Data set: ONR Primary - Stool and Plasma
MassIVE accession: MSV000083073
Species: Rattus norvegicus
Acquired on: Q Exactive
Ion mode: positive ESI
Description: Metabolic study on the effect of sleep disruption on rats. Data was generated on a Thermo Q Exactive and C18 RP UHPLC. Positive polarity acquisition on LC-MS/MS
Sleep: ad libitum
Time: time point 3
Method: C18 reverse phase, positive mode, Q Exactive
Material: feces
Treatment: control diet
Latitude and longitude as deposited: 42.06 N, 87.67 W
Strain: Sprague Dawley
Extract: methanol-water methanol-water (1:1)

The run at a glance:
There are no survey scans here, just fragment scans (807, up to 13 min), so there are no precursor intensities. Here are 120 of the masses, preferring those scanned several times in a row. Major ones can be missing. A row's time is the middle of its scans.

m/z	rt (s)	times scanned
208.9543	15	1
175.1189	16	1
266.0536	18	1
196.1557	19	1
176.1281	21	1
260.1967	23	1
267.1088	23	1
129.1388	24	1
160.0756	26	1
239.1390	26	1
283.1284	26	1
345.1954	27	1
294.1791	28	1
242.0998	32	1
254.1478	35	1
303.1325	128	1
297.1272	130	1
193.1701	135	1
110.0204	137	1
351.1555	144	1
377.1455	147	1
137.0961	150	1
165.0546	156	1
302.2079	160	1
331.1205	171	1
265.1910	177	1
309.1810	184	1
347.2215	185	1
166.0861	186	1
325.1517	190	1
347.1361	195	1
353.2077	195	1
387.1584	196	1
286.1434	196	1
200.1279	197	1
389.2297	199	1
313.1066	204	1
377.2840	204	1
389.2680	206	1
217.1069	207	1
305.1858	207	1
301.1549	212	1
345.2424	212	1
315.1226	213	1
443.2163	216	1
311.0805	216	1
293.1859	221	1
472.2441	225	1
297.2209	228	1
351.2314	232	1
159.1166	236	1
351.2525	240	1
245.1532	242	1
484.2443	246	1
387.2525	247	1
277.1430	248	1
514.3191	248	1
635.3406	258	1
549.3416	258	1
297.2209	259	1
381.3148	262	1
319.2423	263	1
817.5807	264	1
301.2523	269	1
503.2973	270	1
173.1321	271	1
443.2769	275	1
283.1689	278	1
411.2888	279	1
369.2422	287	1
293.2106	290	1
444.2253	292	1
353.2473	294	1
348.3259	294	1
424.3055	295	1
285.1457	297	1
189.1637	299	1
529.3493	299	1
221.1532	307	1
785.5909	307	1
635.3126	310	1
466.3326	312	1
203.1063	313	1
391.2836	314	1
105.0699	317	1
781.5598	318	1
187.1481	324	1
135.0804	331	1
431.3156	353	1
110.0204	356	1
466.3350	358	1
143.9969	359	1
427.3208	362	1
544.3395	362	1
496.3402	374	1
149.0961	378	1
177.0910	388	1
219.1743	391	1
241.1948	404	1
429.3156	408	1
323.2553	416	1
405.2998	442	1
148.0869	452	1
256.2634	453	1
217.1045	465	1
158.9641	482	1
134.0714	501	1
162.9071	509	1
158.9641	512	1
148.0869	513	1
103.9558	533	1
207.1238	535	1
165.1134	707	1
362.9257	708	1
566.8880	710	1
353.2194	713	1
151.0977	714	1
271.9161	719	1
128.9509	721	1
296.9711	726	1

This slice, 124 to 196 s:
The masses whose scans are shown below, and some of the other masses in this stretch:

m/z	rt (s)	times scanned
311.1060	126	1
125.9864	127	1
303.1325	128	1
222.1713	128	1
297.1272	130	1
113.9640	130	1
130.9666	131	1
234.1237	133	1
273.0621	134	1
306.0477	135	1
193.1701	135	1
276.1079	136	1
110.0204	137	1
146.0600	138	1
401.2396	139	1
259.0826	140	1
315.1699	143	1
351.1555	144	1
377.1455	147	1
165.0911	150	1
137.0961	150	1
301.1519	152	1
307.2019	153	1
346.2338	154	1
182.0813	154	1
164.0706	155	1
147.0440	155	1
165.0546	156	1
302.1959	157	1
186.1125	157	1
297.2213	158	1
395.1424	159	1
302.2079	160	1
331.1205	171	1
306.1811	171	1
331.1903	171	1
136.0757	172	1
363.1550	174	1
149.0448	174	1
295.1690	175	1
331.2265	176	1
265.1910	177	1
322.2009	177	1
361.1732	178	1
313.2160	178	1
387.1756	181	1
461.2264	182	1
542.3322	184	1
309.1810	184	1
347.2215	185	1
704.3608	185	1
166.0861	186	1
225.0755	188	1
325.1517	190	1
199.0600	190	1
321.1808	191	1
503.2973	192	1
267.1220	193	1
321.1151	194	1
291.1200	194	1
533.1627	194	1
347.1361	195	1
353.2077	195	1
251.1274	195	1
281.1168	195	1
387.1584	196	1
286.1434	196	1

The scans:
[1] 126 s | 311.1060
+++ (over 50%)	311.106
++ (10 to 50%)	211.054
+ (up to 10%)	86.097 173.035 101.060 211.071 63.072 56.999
Ranked ion formulas (unconfirmed): C14H19N2O4S+ 0.52. The first would be C14H18N2O4S as [M+H]+. If C14H19N2O4S+: fragment formulas: 211.071 C9H11N2O4+, 211.054 C9H11N2O2S+, 173.035 C9H5N2O2+, 101.060 C5H9O2+, 86.097 C5H12N+. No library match.

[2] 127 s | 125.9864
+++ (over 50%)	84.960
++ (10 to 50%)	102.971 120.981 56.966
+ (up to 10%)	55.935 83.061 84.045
Probably not a sample metabolite as such: calcium adduct ion, CaC3H4NO2+. (p = 0.65)

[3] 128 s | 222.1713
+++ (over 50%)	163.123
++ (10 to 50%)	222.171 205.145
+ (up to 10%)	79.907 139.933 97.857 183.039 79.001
C11H20N5+; most likely C11H19N5 as [M+H]+. No structure assigned. (p = 0.87).
Peaks:
  m/z 222.171 precursor
  m/z 205.145 C11H17N4+
  m/z 163.123 C10H15N2+

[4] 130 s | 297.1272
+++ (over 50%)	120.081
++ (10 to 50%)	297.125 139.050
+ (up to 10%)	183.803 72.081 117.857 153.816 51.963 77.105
[M+H]+ of C14H20N2O3S; probably H-Phe-Met-OH, CSCCC(NC(=O)C(N)Cc1ccccc1)C(=O)O or a near isomer. A better scan would help confirm this. (p = 0.85).
Peaks:
  m/z 297.125 precursor
  m/z 139.050 C6H7N2O2+
  m/z 120.081 C8H10N+
  m/z 72.081 C4H10N+

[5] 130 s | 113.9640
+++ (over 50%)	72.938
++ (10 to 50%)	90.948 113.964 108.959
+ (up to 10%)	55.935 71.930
Likely inorganic or metal-containing ion. (p = 0.80)

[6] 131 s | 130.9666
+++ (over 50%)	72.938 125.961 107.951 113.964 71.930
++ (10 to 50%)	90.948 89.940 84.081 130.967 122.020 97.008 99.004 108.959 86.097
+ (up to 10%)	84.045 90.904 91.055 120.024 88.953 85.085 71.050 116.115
Probably not a sample metabolite as such: iron adduct ion, FeC2H5NO2+. (p = 0.97)

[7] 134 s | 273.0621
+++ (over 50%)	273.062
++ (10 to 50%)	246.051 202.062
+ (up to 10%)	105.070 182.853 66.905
Tentative composition C12H9N4O4+. A better scan would help confirm this. (p = 0.76).
Ranked candidates for C12H8N4O4 [M+H]+:
  10-methyl-2,4-dioxobenzo[g]pteridine-7-carboxylic acid, Cn1c2nc(=O)[nH]c(=O)c-2nc2cc(C(=O)O)ccc21: 0.07
  8-methyl-2,4-dioxo-1H-benzo[g]pteridine-7-carboxylic acid, Cc1cc2nc3[nH]c(=O)[nH]c(=O)c3nc2cc1C(=O)O: 0.04
  7-methyl-2,4-dioxo-1H-benzo[g]pteridine-8-carboxylic acid, Cc1cc2nc3c(=O)[nH]c(=O)[nH]c3nc2cc1C(=O)O: 0.03
  none of these: 0.86
Peaks:
  m/z 273.062 precursor
  m/z 246.051 C11H8N3O4+
  m/z 202.062 C10H8N3O2+

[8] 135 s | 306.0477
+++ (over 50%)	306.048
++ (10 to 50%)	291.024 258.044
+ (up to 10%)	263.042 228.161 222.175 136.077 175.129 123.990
Precursor loses HNCO to 263.042, CH4S to 258.044. Ranked ion formulas (unconfirmed): C13H18Cl2NOS+ 0.11. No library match.

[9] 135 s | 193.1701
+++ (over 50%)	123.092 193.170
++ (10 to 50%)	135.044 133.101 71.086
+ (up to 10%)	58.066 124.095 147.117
Tentative composition C12H21N2+. (p = 0.88).
Peaks:
  m/z 193.170 precursor
  m/z 133.101 C10H13+
  m/z 123.092 C7H11N2+
  m/z 71.086 C5H11+
  m/z 58.066 C3H8N+

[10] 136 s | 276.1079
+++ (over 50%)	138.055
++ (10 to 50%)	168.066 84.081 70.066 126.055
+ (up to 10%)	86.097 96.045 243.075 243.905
Tentative composition C11H18NO7+. (p = 0.72).
Ranked candidates:
  CC(O)=NC1C2OCC(O2)C(O)C1OC(C)C(=O)O as [M+H]+: 0.17
  N-Acetylmuramic Acid, CC(=O)NC1C(O)OC(CO)C(O)C1OC(C)C(=O)O as [M+H-H2O]+: 0.17
  C=CC(=O)N(C(C)=O)C1C(O)OC(CO)C(O)C1O as [M+H]+: 0.16
  none of these: 0.50
Peaks:
  m/z 168.066 C8H10NO3+
  m/z 138.055 C7H8NO2+
  m/z 126.055 C6H8NO2+
  m/z 96.045 C5H6NO+
  m/z 86.097 C5H12N+
  m/z 84.081 C5H10N+
  m/z 70.066 C4H8N+

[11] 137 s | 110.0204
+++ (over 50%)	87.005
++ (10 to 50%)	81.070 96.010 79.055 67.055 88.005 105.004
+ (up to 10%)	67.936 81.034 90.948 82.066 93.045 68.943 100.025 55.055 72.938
Likely inorganic or metal-containing ion. A better scan would help confirm this. (p = 0.90)

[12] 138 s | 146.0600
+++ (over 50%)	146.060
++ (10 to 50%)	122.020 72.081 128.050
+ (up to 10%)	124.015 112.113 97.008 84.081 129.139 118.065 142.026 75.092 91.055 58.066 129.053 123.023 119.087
Composition C9H8NO+; not identified further.

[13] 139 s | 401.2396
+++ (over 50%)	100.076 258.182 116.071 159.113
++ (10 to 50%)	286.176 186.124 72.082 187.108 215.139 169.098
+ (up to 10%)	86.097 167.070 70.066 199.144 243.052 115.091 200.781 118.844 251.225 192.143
C18H33N4O6+; most likely C18H32N4O6 as [M+H]+. No structure assigned. (p = 0.97). Class: Carboxylic acids and derivatives.
Peaks:
  m/z 286.176 C13H24N3O4+
  m/z 258.182 C12H24N3O3+
  m/z 215.139 C10H19N2O3+
  m/z 199.144 C10H19N2O2+
  m/z 187.108 C8H15N2O3+
  m/z 186.124 C8H16N3O2+
  m/z 169.098 C8H13N2O2+
  m/z 167.070 C9H11O3+
  m/z 159.113 C7H15N2O2+
  m/z 116.071 C5H10NO2+
  m/z 100.076 C5H10NO+
  m/z 86.097 C5H12N+
  m/z 72.082 C4H10N+
  m/z 70.066 C4H8N+

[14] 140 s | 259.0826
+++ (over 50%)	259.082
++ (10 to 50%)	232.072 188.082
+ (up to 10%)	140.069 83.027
C12H11N4O3+; most likely C12H10N4O3 as [M+H]+. No structure assigned. (p = 0.91). Class: Pteridines and derivatives. A better scan would help confirm this.
Ranked candidates for C12H10N4O3 [M+H]+:
  8-methoxy-7-methyl-1H-benzo[g]pteridine-2,4-dione, COc1cc2nc3[nH]c(=O)[nH]c(=O)c3nc2cc1C: 0.09
  11-hydroxylumichrome, Cc1cc2nc3[nH]c(=O)[nH]c(=O)c3nc2cc1CO: 0.06
  none of these: 0.85
Peaks:
  m/z 259.082 precursor
  m/z 232.072 C11H10N3O3+
  m/z 188.082 C10H10N3O+

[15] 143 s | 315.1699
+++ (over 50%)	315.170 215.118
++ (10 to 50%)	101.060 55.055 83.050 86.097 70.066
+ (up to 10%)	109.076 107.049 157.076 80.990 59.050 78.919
Tentative composition C18H23N2O3+. (p = 0.70).
Peaks:
  m/z 315.170 precursor
  m/z 215.118 C13H15N2O+
  m/z 157.076 C10H9N2+
  m/z 109.076 C6H9N2+
  m/z 107.049 C7H7O+
  m/z 101.060 C5H9O2+
  m/z 86.097 C5H12N+
  m/z 83.050 C5H7O+
  m/z 70.066 C4H8N+
  m/z 59.050 C3H7O+
  m/z 55.055 C4H7+

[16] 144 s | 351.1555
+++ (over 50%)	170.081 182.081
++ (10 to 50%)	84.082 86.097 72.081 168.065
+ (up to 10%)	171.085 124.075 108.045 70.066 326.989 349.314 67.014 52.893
Fragments with one fitting formula: 108.045 C6H6NO+, 86.097 C5H12N+, 72.081 C4H10N+, 70.066 C4H8N+. Possible markers: 86.097 (leucine or isoleucine immonium). Ranked ion formulas (unconfirmed): C17H23N2O6+ 0.22. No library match.

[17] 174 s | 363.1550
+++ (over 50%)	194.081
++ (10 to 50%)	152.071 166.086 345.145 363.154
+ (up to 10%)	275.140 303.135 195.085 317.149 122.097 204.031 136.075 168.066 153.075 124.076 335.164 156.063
Tentative composition C18H23N2O6+. (p = 0.50).
Peaks:
  m/z 363.154 precursor
  m/z 345.145 C18H21N2O5+
  m/z 317.149 C17H21N2O4+
  m/z 303.135 C16H19N2O4+
  m/z 275.140 C15H19N2O3+
  m/z 194.081 C10H12NO3+
  m/z 166.086 C9H12NO2+
  m/z 152.071 C8H10NO2+
  m/z 136.075 C8H10NO+
  m/z 122.097 C8H12N+

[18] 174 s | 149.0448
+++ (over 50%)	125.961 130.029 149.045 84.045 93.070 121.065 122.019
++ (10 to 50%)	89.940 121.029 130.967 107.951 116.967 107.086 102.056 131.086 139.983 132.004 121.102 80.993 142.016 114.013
Fragments with one fitting formula: 84.045 C4H6NO+. Possible markers: 84.045 (glutamate or glutamine fragment). No formula scored well. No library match.

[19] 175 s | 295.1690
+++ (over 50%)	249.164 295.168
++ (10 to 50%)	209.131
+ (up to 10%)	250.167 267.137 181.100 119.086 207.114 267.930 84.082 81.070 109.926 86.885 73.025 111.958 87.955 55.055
Tentative composition C20H23O2+. May be an in-source fragment. (p = 0.71).
Peaks:
  m/z 295.168 precursor
  m/z 267.137 C18H19O2+
  m/z 249.164 C19H21+
  m/z 119.086 C9H11+
  m/z 81.070 C6H9+
  m/z 55.055 C4H7+

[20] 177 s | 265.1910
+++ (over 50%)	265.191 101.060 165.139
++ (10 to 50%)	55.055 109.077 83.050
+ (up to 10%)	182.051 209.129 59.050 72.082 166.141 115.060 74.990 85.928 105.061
Tentative composition C15H25N2O2+. (p = 0.63).
Peaks:
  m/z 265.191 precursor
  m/z 209.129 C11H17N2O2+
  m/z 165.139 C10H17N2+
  m/z 109.077 C6H9N2+
  m/z 101.060 C5H9O2+
  m/z 83.050 C5H7O+
  m/z 72.082 C4H10N+
  m/z 59.050 C3H7O+
  m/z 55.055 C4H7+

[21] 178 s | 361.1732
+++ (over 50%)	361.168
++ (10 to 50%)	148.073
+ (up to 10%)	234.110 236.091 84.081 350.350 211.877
Fragments with one fitting formula: 84.081 C5H10N+. Possible markers: 84.081 (lysine or pipecolate immonium). Ranked ion formulas (unconfirmed): C17H26N2NaO5+ 0.09. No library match.

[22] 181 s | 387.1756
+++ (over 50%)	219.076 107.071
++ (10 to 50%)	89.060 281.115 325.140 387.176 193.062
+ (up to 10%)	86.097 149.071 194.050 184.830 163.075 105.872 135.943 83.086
Composition C17H27N2O8+; not identified further. (p = 1.00).
Peaks:
  m/z 387.176 precursor
  m/z 325.140 C15H21N2O6+
  m/z 281.115 C13H17N2O5+
  m/z 193.062 C9H9N2O3+
  m/z 163.075 C10H11O2+
  m/z 149.071 C8H9N2O+
  m/z 107.071 C4H11O3+
  m/z 89.060 C4H9O2+
  m/z 86.097 C5H12N+
  m/z 83.086 C6H11+

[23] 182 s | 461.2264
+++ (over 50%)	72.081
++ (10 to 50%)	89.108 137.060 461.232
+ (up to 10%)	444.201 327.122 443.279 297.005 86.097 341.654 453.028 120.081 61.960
Fragments with one fitting formula: 137.060 C8H9O2+, 89.108 C4H13N2+, 86.097 C5H12N+, 72.081 C4H10N+. Ranked ion formulas (unconfirmed): C24H33N2O7+ 0.34; C28H33N2O2S+ 0.11. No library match.

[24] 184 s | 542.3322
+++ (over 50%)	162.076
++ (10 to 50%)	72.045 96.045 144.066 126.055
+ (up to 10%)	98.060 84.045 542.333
Ranked ion formulas (unconfirmed): C28H48NO9+ 0.76. If C28H48NO9+: fragment formulas: 162.076 C6H12NO4+, 144.066 C6H10NO3+, 126.055 C6H8NO2+, 98.060 C5H8NO+, 96.045 C5H6NO+, 84.045 C4H6NO+, 72.045 C3H6NO+. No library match.

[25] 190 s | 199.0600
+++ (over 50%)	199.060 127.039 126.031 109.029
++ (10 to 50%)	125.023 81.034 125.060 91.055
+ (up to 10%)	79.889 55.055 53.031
C9H11O5+; most likely C9H10O5 as [M+H]+. No structure assigned. (p = 0.95).
Peaks:
  m/z 199.060 precursor
  m/z 127.039 C6H7O3+
  m/z 126.031 C6H6O3+•
  m/z 125.060 C7H9O2+
  m/z 125.023 C6H5O3+
  m/z 109.029 C6H5O2+
  m/z 91.055 C7H7+
  m/z 81.034 C5H5O+
  m/z 55.055 C4H7+

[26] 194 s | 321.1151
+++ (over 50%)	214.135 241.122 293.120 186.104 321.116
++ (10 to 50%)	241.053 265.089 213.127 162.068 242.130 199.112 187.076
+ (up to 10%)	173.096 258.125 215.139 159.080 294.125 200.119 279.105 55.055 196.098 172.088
Precursor ion composition C17H21O4S+; no structure assigned.
Peaks:
  m/z 321.116 precursor
  m/z 293.120 C16H21O3S+
  m/z 279.105 C15H19O3S+
  m/z 265.089 C14H17O3S+
  m/z 242.130 C16H18O2+•
  m/z 241.122 C16H17O2+
  m/z 241.053 C11H13O4S+
  m/z 214.135 C15H18O+•
  m/z 213.127 C15H17O+
  m/z 199.112 C14H15O+
  m/z 187.076 C12H11O2+
  m/z 186.104 C13H14O+•
  m/z 173.096 C12H13O+
  m/z 162.068 C10H10O2+•
  m/z 159.080 C11H11O+
  m/z 55.055 C4H7+

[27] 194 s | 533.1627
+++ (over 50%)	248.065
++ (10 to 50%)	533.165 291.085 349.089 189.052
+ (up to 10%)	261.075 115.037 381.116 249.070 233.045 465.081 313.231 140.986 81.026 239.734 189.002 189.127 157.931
C24H30NaO12+; most likely C24H30O12 as [M+Na]+. No structure assigned. (p = 0.90).
Peaks:
  m/z 533.165 precursor
  m/z 381.116 C16H22NaO9+
  m/z 349.089 C15H18NaO8+
  m/z 291.085 C13H16NaO6+
  m/z 261.075 C12H14NaO5+
  m/z 248.065 C11H13NaO5+•
  m/z 233.045 C12H9O5+
  m/z 189.052 C9H10NaO3+
  m/z 115.037 C3H8NaO3+

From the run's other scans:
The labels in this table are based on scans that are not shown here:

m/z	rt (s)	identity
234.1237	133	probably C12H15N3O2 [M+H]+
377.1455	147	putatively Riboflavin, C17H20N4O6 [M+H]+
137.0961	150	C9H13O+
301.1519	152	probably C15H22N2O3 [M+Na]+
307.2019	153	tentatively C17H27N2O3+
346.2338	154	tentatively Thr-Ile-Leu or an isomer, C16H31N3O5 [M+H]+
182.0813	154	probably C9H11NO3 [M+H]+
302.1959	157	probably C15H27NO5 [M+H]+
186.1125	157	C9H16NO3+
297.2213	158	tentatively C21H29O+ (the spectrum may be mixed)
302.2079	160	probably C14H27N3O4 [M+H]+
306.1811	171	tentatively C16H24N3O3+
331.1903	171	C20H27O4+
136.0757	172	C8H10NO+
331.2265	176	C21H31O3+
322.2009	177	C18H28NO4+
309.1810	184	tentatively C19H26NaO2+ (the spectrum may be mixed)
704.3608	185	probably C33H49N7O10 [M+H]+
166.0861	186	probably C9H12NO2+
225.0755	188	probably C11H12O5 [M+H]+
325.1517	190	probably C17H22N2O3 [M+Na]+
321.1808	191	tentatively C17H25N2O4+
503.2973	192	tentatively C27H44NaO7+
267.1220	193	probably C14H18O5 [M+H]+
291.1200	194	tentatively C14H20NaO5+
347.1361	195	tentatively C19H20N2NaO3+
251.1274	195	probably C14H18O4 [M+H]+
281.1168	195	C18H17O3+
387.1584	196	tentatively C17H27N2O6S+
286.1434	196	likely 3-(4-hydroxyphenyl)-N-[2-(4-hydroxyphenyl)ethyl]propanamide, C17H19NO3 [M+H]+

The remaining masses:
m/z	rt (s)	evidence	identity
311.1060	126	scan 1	no label
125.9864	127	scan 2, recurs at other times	probably a calcium adduct ion (perhaps background, or a peak's tail)
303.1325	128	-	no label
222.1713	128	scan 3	probably C11H19N5 [M+H]+
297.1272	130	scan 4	likely H-Phe-Met-OH or an isomer, C14H20N2O3S [M+H]+
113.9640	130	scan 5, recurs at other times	probably an inorganic or metal-containing ion (perhaps background, or a peak's tail)
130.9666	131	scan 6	probably an iron adduct ion
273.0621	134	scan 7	tentatively C12H9N4O4+
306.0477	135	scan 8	no label
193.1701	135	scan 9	tentatively C12H21N2+
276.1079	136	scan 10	tentatively C11H18NO7+
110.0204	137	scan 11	probably an inorganic or metal-containing ion
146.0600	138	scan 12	probably C9H8NO+
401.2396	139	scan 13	probably C18H32N4O6 [M+H]+
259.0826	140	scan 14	probably C12H10N4O3 [M+H]+
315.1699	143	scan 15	tentatively C18H23N2O3+
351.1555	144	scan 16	no label
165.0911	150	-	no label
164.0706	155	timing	probably [M+H-H2O]+ of the molecule that gives 182.0813 (C9H11NO3)
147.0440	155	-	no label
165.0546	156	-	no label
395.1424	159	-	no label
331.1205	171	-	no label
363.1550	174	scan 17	tentatively C18H23N2O6+
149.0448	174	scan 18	no label
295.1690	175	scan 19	tentatively C20H23O2+
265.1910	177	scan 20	tentatively C15H25N2O2+
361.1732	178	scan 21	no label
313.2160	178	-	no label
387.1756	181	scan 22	C17H27N2O8+
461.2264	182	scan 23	no label
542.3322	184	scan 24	no label
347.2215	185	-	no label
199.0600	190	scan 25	probably C9H10O5 [M+H]+
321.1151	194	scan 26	C17H21O4S+
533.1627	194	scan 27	probably C24H30O12 [M+Na]+
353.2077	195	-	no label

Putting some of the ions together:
- At 154 s, 2 masses probably come from one molecule, C9H11NO3: 182.0813 [M+H]+ and 164.0706 [M+H-H2O]+.